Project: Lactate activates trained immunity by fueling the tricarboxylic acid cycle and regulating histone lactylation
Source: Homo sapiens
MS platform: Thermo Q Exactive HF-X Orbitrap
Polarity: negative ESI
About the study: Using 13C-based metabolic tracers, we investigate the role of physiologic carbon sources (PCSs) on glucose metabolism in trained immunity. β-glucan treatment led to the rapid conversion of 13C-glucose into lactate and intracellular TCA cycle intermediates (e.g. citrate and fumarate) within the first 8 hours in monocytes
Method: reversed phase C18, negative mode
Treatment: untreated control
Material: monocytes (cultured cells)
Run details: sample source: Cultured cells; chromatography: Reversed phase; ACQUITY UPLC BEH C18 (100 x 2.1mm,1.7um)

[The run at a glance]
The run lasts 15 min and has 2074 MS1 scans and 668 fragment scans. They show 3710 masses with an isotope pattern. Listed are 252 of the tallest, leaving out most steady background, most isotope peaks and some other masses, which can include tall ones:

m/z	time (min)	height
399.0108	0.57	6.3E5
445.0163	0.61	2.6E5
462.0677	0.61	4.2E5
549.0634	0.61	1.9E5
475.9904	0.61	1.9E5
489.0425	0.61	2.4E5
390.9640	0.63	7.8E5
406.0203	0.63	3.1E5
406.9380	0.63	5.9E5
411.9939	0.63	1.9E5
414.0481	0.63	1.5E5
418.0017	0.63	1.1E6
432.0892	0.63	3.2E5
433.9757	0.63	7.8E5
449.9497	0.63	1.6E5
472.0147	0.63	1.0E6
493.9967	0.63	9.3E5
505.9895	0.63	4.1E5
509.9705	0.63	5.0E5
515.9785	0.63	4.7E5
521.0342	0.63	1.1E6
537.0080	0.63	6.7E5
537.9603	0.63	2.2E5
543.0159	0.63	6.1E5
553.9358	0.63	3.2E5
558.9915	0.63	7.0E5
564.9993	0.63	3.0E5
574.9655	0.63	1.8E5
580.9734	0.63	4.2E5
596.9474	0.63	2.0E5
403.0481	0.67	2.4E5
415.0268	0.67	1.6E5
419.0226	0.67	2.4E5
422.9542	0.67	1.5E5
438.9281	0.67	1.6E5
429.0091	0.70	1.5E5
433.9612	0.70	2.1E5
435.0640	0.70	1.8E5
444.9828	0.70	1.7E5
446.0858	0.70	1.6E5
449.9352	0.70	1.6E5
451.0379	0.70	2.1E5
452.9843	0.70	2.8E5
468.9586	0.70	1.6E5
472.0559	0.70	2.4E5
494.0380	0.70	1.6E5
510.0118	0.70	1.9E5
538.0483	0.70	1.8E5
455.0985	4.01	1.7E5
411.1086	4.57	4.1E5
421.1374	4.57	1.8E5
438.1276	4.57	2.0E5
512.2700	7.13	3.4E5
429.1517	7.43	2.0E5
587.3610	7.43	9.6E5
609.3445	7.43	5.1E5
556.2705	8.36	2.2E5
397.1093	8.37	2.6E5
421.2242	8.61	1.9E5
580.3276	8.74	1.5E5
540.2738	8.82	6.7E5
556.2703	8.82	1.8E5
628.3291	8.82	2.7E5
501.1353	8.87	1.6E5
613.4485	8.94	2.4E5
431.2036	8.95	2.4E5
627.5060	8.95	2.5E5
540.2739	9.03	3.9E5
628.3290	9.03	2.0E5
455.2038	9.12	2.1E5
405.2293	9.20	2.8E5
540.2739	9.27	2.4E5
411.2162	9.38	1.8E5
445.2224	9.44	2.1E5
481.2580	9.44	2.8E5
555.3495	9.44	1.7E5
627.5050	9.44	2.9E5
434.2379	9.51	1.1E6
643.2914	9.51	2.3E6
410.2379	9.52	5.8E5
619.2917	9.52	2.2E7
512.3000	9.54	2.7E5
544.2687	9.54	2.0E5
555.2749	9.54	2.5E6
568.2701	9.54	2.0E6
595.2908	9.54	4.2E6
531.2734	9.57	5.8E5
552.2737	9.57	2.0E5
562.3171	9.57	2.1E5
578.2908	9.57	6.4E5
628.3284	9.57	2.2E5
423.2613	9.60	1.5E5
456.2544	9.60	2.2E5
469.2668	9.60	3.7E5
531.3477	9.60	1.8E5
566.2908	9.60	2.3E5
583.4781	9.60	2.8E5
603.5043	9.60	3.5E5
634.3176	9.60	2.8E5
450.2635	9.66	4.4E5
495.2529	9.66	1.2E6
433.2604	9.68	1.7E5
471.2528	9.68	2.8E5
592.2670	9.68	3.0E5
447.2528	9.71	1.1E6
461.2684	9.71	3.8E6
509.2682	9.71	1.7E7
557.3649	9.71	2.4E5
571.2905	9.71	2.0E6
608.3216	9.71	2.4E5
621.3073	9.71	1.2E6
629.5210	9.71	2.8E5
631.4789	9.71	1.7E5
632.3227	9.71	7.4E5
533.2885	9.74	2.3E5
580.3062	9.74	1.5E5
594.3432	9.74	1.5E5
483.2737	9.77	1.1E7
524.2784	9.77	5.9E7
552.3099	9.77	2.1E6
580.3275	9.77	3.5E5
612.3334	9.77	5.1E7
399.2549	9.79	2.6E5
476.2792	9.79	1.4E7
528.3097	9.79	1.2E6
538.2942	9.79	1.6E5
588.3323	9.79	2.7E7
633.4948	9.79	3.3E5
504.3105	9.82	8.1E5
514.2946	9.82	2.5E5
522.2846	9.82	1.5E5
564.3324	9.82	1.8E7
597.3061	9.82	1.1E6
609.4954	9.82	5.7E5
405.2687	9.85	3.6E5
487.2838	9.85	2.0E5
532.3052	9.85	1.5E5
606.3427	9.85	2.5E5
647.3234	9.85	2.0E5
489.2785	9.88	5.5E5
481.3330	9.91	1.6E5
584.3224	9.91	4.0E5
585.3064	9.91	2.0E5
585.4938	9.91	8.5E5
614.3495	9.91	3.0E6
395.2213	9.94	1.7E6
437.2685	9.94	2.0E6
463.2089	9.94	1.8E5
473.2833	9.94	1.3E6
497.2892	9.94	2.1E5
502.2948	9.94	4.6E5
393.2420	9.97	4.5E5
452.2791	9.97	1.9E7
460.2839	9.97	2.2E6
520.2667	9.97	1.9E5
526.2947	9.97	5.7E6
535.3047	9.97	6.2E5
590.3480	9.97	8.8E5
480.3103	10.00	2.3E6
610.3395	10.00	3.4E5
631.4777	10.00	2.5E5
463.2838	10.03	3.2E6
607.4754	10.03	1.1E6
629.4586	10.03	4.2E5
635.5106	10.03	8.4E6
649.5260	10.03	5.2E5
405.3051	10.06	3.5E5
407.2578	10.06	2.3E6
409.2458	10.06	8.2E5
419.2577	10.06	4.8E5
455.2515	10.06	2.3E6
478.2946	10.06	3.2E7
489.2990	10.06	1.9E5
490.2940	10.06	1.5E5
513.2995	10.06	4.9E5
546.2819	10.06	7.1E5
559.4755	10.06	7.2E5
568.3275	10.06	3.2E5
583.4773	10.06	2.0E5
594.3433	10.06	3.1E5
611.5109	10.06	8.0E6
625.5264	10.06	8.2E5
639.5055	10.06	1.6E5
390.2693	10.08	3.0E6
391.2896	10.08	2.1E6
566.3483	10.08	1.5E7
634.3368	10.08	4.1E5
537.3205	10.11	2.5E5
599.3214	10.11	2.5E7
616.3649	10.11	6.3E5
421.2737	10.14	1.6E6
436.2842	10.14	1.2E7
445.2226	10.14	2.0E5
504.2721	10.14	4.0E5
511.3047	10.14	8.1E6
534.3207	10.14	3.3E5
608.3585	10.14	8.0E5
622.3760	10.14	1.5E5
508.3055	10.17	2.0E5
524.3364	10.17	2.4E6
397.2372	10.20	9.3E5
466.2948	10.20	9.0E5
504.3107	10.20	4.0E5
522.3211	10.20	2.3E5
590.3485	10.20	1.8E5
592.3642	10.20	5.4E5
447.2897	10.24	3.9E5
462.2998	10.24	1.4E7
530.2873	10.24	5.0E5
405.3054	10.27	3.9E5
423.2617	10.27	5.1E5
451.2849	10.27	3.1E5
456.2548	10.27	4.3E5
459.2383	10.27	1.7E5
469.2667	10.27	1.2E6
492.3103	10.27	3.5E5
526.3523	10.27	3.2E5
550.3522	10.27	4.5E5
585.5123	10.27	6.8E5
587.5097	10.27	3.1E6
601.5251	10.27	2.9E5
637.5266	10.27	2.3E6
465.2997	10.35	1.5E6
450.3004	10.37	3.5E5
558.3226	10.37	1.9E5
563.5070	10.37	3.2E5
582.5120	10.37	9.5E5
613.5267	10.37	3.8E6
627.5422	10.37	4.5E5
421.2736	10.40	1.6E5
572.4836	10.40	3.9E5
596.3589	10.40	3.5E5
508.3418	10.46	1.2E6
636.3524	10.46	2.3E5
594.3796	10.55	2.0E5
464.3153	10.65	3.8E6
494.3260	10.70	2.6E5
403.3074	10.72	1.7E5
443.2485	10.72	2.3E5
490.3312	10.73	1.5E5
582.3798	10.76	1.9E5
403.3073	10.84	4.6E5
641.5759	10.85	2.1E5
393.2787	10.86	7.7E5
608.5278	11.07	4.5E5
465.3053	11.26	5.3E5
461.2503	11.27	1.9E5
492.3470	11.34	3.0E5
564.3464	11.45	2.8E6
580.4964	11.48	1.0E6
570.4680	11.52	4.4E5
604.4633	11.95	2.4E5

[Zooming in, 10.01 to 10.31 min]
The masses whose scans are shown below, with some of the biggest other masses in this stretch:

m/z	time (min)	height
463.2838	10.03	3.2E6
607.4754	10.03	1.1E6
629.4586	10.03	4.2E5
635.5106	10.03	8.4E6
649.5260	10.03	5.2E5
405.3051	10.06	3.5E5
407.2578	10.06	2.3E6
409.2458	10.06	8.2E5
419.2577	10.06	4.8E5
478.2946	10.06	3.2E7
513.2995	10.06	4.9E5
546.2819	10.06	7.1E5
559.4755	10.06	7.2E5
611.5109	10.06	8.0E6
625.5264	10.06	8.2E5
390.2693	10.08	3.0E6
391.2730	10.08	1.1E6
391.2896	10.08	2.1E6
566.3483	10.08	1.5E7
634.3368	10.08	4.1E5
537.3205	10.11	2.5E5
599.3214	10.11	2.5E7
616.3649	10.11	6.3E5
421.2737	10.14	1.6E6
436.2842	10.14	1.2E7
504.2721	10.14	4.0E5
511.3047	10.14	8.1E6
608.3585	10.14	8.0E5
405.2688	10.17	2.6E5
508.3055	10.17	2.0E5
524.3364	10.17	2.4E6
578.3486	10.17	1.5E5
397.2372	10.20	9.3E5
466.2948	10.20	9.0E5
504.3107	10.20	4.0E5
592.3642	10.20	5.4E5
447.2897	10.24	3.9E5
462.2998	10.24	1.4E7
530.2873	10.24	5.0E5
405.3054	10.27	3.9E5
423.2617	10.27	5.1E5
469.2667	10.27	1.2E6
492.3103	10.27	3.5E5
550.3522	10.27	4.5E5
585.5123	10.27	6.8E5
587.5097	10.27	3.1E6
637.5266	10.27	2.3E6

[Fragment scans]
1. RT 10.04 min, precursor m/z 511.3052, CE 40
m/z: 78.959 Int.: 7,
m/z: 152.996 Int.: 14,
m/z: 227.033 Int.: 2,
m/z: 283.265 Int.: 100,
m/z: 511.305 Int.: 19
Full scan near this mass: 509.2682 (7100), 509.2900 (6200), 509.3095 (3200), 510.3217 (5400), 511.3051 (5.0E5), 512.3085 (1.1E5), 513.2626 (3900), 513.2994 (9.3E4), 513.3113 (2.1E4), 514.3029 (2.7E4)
LPG 18:0, C24H49O9P, [M-H]-; lysophosphatidylglycerol by its class-specific fragments.
Fragment ions: m/z 78.959 O3P- | m/z 152.996 C3H6O5P- | m/z 283.265 C18H35O2- | m/z 511.305 C24H48O9P- precursor

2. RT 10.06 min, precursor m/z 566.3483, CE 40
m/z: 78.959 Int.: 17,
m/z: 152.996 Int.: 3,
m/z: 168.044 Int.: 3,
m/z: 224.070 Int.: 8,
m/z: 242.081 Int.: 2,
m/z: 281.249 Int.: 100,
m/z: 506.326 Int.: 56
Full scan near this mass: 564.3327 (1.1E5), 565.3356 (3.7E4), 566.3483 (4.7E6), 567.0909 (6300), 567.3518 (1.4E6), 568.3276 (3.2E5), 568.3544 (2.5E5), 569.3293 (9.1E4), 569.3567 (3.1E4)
lysophosphatidylcholine; LPC 18:1; C26H52NO7P; [M+HCOO]-.
Fragment ions: m/z 78.959 O3P- | m/z 224.070 C7H15NO5P- | m/z 281.249 C18H33O2- | m/z 506.326 C25H49NO7P-

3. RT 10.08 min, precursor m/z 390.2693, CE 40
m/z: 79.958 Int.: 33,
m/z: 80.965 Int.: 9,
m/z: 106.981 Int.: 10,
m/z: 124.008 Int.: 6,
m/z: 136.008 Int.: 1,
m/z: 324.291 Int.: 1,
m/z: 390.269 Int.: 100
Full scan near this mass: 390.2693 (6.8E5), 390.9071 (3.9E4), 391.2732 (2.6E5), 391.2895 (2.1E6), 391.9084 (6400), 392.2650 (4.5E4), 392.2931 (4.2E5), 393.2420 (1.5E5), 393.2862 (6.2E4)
Tentatively Tau-C18:0, CCCCCCCCCCCCCCCCCC(=O)NCCS(=O)(=O)O or a related isomer (C20H41NO4S, [M-H]-). Likely class: Fatty Acyls.
Fragment ions: m/z 80.965 HO3S- | m/z 106.981 C2H3O3S- | m/z 124.008 C2H6NO3S- | m/z 390.269 C20H40NO4S- precursor

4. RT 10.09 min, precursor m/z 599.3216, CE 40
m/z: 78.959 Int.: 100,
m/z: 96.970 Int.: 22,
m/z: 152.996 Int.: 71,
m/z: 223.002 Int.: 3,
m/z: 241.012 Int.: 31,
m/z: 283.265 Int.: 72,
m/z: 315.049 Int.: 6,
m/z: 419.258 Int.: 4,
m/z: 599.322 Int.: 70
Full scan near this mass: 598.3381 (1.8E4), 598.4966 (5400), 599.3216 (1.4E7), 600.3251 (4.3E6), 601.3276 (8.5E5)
LPI 18:0, C27H53O12P, [M-H]-; lysophosphatidylinositol by its class-specific fragments.
Fragment ions: m/z 78.959 O3P- | m/z 96.970 H2O4P- | m/z 152.996 C3H6O5P- | m/z 241.012 C6H10O8P- | m/z 283.265 C18H35O2- | m/z 315.049 C9H16O10P- | m/z 419.258 C21H40O6P- | m/z 599.322 C27H52O12P- precursor

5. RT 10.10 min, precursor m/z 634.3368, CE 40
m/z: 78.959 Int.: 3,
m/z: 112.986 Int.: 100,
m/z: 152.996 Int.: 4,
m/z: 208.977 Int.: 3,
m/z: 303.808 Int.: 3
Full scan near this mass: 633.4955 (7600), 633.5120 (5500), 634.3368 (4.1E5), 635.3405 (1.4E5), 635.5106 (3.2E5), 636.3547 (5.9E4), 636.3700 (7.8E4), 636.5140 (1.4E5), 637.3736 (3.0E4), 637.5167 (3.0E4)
Comes out with scan 2, and together they fit one molecule, C26H52NO7P, as [M+HCOO]- there and [M+HCOO+HCOONa]- here. That would make the ion C28H54NNaO11P-.
Fragment ions: m/z 112.986 C2H2NaO4-

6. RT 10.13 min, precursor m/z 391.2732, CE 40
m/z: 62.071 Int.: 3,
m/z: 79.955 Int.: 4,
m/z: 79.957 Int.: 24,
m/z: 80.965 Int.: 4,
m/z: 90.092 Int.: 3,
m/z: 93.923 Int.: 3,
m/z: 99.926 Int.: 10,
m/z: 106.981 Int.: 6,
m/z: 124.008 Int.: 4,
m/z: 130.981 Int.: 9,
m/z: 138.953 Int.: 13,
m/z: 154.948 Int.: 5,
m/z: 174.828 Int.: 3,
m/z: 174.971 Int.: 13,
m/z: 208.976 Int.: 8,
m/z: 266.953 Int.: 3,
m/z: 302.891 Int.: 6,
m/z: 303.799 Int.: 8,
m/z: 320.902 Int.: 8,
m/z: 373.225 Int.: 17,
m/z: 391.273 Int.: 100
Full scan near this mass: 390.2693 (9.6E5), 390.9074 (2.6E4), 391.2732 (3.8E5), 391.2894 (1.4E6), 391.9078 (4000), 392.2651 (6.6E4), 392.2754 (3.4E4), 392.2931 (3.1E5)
Composition C20H40NO4S-; not identified further. The selected precursor is its M+1 isotope peak. The spectrum may be mixed.

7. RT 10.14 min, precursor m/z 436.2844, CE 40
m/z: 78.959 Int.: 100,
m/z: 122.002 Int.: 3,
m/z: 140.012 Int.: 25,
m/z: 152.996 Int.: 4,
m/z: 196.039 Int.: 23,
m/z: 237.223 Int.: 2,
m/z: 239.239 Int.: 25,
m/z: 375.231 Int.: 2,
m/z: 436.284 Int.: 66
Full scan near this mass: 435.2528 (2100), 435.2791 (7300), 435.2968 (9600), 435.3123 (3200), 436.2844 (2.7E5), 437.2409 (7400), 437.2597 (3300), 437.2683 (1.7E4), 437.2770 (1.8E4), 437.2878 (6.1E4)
Composition C21H43NO6P-; not identified further. Likely class: Glycerophospholipids.
Fragment ions: m/z 78.959 O3P- | m/z 140.012 C2H7NO4P- | m/z 196.039 C5H11NO5P- | m/z 239.239 C16H31O- | m/z 436.284 C21H43NO6P- precursor

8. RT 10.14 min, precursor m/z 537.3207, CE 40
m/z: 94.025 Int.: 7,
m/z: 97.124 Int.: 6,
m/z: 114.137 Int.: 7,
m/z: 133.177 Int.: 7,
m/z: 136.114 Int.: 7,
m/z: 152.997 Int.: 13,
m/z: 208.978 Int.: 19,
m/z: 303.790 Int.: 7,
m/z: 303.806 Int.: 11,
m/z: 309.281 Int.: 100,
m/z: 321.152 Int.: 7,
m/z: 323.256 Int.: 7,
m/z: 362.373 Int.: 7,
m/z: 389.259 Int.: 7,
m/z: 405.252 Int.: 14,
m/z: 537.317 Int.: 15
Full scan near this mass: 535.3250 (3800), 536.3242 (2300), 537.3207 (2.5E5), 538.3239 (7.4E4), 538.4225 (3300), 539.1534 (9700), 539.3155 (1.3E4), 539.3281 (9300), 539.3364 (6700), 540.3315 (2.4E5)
Likely the lipid LPG 20:1 (C26H51O9P, [M-H]-).
Fragment ions: m/z 152.997 C3H6O5P- | m/z 309.281 C20H37O2- | m/z 537.317 C26H50O9P- precursor

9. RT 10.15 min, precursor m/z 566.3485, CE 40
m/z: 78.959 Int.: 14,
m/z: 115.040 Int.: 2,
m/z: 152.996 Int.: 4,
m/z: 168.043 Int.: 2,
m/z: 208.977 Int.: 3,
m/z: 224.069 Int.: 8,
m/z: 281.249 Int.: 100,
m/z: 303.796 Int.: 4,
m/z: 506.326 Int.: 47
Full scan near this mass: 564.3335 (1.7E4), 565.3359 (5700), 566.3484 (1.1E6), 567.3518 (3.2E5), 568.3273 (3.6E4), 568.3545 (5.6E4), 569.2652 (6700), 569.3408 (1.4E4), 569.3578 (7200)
Level 3: LPC 18:1 | C26H52NO7P | [M+HCOO]-.
Fragment ions: m/z 78.959 O3P- | m/z 224.069 C7H15NO5P- | m/z 281.249 C18H33O2- | m/z 506.326 C25H49NO7P-

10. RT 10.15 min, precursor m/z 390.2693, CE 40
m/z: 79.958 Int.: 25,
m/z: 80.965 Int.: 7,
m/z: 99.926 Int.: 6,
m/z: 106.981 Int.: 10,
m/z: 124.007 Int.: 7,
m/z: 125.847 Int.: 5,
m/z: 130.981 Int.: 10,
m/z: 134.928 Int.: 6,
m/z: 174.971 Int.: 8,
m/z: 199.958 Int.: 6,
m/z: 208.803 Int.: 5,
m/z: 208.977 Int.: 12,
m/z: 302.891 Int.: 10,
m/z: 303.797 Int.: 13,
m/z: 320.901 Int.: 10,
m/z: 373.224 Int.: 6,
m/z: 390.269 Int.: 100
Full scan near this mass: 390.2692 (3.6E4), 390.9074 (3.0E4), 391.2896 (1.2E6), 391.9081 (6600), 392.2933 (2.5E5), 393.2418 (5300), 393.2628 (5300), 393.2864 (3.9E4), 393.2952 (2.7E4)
Composition C20H40NO4S-; not identified further. A better scan would help confirm this.

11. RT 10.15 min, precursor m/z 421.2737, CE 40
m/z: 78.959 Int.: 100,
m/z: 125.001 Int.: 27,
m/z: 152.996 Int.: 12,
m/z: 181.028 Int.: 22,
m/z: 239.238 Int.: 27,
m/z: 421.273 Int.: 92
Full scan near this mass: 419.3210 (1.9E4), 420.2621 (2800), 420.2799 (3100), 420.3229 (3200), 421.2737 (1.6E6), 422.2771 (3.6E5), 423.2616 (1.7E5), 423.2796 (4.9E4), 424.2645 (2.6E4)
Composition C21H42O6P-; not identified further. Likely class: Glycerophospholipids.
Fragment ions: m/z 78.959 O3P- | m/z 125.001 C2H6O4P- | m/z 152.996 C3H6O5P- | m/z 181.028 C5H10O5P- | m/z 239.238 C16H31O- | m/z 421.273 C21H42O6P- precursor

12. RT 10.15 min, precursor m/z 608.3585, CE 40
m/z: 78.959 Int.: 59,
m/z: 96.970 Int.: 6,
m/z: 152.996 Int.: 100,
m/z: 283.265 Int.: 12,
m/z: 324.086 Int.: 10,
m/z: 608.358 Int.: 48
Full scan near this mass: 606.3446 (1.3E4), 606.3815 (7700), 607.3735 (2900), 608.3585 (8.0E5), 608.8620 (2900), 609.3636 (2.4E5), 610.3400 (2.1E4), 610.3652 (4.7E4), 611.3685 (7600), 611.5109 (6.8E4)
Formula only (level 4): C29H56NO10P, [M-H]-.
Fragment ions: m/z 78.959 O3P- | m/z 96.970 H2O4P- | m/z 152.996 C3H6O5P- | m/z 283.265 C18H35O2- | m/z 324.086 C11H19NO8P- | m/z 608.358 C29H55NO10P- precursor

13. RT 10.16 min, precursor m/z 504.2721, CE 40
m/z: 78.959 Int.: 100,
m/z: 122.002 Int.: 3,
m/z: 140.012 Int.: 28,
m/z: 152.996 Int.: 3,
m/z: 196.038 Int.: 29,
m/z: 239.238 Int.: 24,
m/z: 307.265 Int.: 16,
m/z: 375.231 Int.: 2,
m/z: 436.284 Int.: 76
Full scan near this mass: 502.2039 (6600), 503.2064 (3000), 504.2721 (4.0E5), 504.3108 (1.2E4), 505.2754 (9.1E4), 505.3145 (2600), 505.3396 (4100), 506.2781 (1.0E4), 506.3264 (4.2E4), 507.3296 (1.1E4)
Likely the lipid LPE O-16:1 (C21H44NO6P, [M-H+HCOONa]-). Another ion of the same compound would help confirm this.
Fragment ions: m/z 78.959 O3P- | m/z 239.238 C16H31O- | m/z 307.265 C20H35O2- | m/z 436.284 C21H43NO6P-

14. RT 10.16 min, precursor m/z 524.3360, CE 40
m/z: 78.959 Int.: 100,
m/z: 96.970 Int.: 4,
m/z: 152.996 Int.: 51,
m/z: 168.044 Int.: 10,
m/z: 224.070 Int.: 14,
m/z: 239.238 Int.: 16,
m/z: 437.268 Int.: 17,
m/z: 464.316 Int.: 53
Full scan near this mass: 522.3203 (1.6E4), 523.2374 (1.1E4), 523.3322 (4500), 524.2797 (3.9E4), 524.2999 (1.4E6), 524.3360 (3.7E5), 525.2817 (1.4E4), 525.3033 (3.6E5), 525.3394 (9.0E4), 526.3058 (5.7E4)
Ion C25H51NO8P-, likely [M+HCOO]- of C24H50NO6P; structure open. Likely class: Glycerophospholipids. The spectrum may be mixed.
Fragment ions: m/z 78.959 O3P- | m/z 152.996 C3H6O5P- | m/z 168.044 C4H11NO4P- | m/z 224.070 C7H15NO5P- | m/z 239.238 C16H31O- | m/z 437.268 C21H42O7P- | m/z 464.316 C23H47NO6P-

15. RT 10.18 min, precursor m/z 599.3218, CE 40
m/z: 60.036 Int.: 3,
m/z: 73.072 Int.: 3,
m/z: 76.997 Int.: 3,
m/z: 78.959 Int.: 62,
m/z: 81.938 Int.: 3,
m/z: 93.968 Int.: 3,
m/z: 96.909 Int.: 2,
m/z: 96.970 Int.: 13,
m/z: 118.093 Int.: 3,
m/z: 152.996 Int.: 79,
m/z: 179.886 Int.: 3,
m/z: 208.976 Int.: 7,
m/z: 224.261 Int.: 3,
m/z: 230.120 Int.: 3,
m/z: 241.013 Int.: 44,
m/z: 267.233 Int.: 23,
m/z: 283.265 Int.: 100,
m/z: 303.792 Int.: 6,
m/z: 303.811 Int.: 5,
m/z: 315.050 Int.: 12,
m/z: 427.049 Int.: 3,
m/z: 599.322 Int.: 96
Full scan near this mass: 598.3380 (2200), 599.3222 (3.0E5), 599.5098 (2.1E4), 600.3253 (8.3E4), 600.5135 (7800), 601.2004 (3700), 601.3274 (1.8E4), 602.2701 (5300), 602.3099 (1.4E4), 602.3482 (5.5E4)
Lipid: LPI 18:0 (C27H53O12P, [M-H]-).
Fragment ions: m/z 78.959 O3P- | m/z 96.970 H2O4P- | m/z 152.996 C3H6O5P- | m/z 241.013 C6H10O8P- | m/z 267.233 C17H31O2- | m/z 283.265 C18H35O2- | m/z 599.322 C27H52O12P- precursor

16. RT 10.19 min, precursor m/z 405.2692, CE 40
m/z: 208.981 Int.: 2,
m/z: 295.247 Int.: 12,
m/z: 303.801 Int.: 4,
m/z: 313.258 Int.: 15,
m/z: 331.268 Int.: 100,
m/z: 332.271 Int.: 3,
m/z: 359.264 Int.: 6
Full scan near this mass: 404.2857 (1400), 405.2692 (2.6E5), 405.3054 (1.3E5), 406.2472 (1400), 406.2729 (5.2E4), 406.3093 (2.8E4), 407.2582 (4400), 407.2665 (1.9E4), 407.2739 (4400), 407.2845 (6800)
Mass differences fit C2H2O3 to 331.268. Formula candidates: C21H41O5S-, score 0.66. Assuming C21H41O5S-: fragments: 359.264 C20H39O3S-, 331.268 C19H39O2S-, 313.258 C19H37OS-, 295.247 C19H35S-.

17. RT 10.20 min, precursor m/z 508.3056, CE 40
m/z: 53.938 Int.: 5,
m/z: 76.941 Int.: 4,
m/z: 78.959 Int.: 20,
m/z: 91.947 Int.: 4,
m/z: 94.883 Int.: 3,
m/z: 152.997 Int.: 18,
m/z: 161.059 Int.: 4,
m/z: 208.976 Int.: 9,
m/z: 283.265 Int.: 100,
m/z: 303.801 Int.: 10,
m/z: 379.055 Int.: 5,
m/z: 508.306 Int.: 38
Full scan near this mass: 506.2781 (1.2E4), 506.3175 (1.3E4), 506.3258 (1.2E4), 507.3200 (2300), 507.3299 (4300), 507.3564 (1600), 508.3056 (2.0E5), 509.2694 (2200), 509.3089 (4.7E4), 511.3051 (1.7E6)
Ion C24H47NO8P-, likely [M-H]- of C24H48NO8P; structure open. Likely class: Glycerophospholipids.
Chance of each structure for C24H48NO8P [M-H]-: CCCCCCCCCCCCCCCCCC(=O)OCC(O)COP(=O)(O)OCCNC=O (in silico) (20%) | CCCCCCCCCCCCCCCCCC(=O)OCC(COP(=O)(O)OCCN)OC=O (4%) | something else (76%)
Fragment ions: m/z 78.959 O3P- | m/z 152.997 C3H6O5P- | m/z 283.265 C18H35O2- | m/z 508.306 C24H47NO8P- precursor

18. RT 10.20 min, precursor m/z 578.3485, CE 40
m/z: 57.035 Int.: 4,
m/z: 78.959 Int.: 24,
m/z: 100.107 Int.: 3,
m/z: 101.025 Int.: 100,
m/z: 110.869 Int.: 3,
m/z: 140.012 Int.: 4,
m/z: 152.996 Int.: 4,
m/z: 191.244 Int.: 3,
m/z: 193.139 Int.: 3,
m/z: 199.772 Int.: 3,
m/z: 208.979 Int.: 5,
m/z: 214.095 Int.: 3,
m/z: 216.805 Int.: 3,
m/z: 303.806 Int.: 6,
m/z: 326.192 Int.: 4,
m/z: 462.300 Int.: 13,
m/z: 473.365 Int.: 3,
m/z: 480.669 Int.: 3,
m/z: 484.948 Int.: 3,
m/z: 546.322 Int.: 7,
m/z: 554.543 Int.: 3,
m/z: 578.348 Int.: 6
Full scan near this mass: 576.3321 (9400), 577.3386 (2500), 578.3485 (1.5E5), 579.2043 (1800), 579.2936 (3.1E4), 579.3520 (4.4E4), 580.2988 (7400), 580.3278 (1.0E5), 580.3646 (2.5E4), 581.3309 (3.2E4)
Ion formula probably C28H53NO9P-.
Fragment ions: m/z 57.035 C3H5O- | m/z 78.959 O3P- | m/z 101.025 C4H5O3- | m/z 140.012 C2H7NO4P- | m/z 462.300 C23H45NO6P- | m/z 546.322 C27H49NO8P- | m/z 578.348 C28H53NO9P- precursor

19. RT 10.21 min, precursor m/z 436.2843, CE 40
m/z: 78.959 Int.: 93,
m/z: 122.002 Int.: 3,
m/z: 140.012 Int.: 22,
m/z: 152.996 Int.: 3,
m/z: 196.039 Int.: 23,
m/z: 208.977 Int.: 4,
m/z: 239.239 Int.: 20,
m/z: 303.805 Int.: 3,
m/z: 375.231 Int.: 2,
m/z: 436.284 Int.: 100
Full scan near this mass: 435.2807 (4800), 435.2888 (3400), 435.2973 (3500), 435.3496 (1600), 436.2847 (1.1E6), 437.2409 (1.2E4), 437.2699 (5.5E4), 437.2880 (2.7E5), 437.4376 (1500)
Comes out with scan 13, and the two masses fit one molecule, C21H44NO6P, as [M-H+HCOONa]- there and [M-H]- here. That would make the ion C21H43NO6P-.
Fragment ions: m/z 78.959 O3P- | m/z 140.012 C2H7NO4P- | m/z 196.039 C5H11NO5P- | m/z 239.239 C16H31O- | m/z 436.284 C21H43NO6P- precursor

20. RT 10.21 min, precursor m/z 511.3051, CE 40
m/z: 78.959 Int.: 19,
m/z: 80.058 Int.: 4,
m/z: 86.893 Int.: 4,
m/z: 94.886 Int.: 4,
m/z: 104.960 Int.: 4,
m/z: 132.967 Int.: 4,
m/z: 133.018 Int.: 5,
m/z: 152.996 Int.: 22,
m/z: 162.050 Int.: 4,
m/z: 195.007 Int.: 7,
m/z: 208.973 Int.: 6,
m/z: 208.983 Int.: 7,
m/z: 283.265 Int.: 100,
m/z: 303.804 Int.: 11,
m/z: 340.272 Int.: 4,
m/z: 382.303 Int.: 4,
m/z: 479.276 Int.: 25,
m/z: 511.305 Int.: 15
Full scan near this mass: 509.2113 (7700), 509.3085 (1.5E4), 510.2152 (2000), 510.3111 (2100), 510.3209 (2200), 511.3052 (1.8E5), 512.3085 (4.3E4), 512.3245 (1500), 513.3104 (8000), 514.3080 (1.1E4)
Tentatively CCCCCCCCCCCCCCCCCC(=O)OCC(O)COP(=O)(O)OC or a related isomer (C22H45O7P, [M+CH3COO]-). Likely class: Glycerophospholipids. Another ion of the same compound would help confirm this.
Fragment ions: m/z 78.959 O3P- | m/z 152.996 C3H6O5P- | m/z 195.007 C5H8O6P- | m/z 283.265 C18H35O2- | m/z 511.305 C24H48O9P- precursor

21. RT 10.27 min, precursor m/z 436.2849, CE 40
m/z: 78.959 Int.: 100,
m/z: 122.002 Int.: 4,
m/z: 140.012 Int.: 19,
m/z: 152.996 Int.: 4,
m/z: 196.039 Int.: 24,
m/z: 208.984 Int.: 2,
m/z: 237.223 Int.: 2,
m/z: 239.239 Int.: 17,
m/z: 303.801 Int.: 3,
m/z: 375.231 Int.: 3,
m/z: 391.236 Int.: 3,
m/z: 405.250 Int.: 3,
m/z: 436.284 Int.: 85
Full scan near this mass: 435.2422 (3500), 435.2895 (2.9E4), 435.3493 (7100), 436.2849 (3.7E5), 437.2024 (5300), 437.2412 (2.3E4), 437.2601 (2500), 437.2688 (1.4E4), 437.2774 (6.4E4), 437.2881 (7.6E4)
Elutes with scan 13, and the two masses fit one molecule, C21H44NO6P, as [M-H+HCOONa]- there and [M-H]- here. Tentatively the lipid LPE O-16:1 (C21H44NO6P, [M-H]-).
Fragment ions: m/z 78.959 O3P- | m/z 122.002 C2H5NO3P- | m/z 140.012 C2H7NO4P- | m/z 196.039 C5H11NO5P- | m/z 239.239 C16H31O- | m/z 436.284 C21H43NO6P- precursor

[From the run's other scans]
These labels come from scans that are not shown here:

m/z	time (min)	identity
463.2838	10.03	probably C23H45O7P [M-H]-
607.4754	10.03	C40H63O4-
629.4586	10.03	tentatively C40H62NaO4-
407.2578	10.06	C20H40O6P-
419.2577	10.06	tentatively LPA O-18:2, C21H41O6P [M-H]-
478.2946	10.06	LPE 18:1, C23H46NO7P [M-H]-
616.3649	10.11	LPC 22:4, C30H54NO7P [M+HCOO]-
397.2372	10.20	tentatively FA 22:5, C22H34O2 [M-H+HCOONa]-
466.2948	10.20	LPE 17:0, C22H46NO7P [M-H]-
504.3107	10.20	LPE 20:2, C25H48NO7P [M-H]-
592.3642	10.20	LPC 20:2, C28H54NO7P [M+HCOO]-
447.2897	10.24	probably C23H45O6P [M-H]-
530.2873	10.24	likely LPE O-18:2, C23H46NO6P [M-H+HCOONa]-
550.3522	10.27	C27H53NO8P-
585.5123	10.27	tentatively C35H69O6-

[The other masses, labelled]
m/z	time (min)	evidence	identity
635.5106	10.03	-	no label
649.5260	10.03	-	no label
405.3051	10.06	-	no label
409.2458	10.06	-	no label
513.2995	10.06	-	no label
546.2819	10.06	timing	probably [M-H+HCOONa]- of the molecule that gives 478.2946 (LPE 18:1)
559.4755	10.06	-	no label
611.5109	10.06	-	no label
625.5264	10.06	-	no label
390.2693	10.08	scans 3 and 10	tentatively Tau-C18:0 or an isomer, C20H41NO4S [M-H]-
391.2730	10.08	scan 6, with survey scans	probably an isotope peak of 390.2693
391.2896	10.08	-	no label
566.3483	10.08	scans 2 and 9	LPC 18:1, C26H52NO7P [M+HCOO]-
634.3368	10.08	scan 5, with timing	probably [M+HCOO+HCOONa]- of the molecule that gives 566.3483 (LPC 18:1)
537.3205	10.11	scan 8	likely LPG 20:1, C26H51O9P [M-H]-
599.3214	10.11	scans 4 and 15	LPI 18:0, C27H53O12P [M-H]-
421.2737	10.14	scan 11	C21H42O6P-
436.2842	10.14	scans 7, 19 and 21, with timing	probably [M-H]- of the molecule that gives 504.2721 (likely LPE O-16:1)
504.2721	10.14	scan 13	likely LPE O-16:1, C21H44NO6P [M-H+HCOONa]-
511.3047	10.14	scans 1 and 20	LPG 18:0, C24H49O9P [M-H]-
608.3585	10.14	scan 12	probably C29H56NO10P [M-H]-
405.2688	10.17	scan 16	no label
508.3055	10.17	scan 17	probably C24H48NO8P [M-H]-
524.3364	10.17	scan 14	probably C24H50NO6P [M+HCOO]- (the spectrum may be mixed)
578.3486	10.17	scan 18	tentatively C28H53NO9P-
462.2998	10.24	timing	probably [M-H]- of the molecule that gives 530.2873 (likely LPE O-18:2)
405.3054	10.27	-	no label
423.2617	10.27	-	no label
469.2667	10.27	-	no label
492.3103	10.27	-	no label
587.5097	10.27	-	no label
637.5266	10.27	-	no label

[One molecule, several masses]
- At 10.06 min, 2 masses probably come from one molecule, LPE 18:1 (C23H46NO7P): 478.2946 [M-H]- and 546.2819 [M-H+HCOONa]-.
- At 10.08 min, 2 masses probably come from one molecule, LPC 18:1 (C26H52NO7P): 566.3483 [M+HCOO]- and 634.3368 [M+HCOO+HCOONa]-.
- At 10.14 min, 2 masses probably come from one molecule, likely LPE O-16:1 (C21H44NO6P): 504.2721 [M-H+HCOONa]- and 436.2842 [M-H]-.
- At 10.24 min, 2 masses probably come from one molecule, likely LPE O-18:2 (C23H46NO6P): 530.2873 [M-H+HCOONa]- and 462.2998 [M-H]-.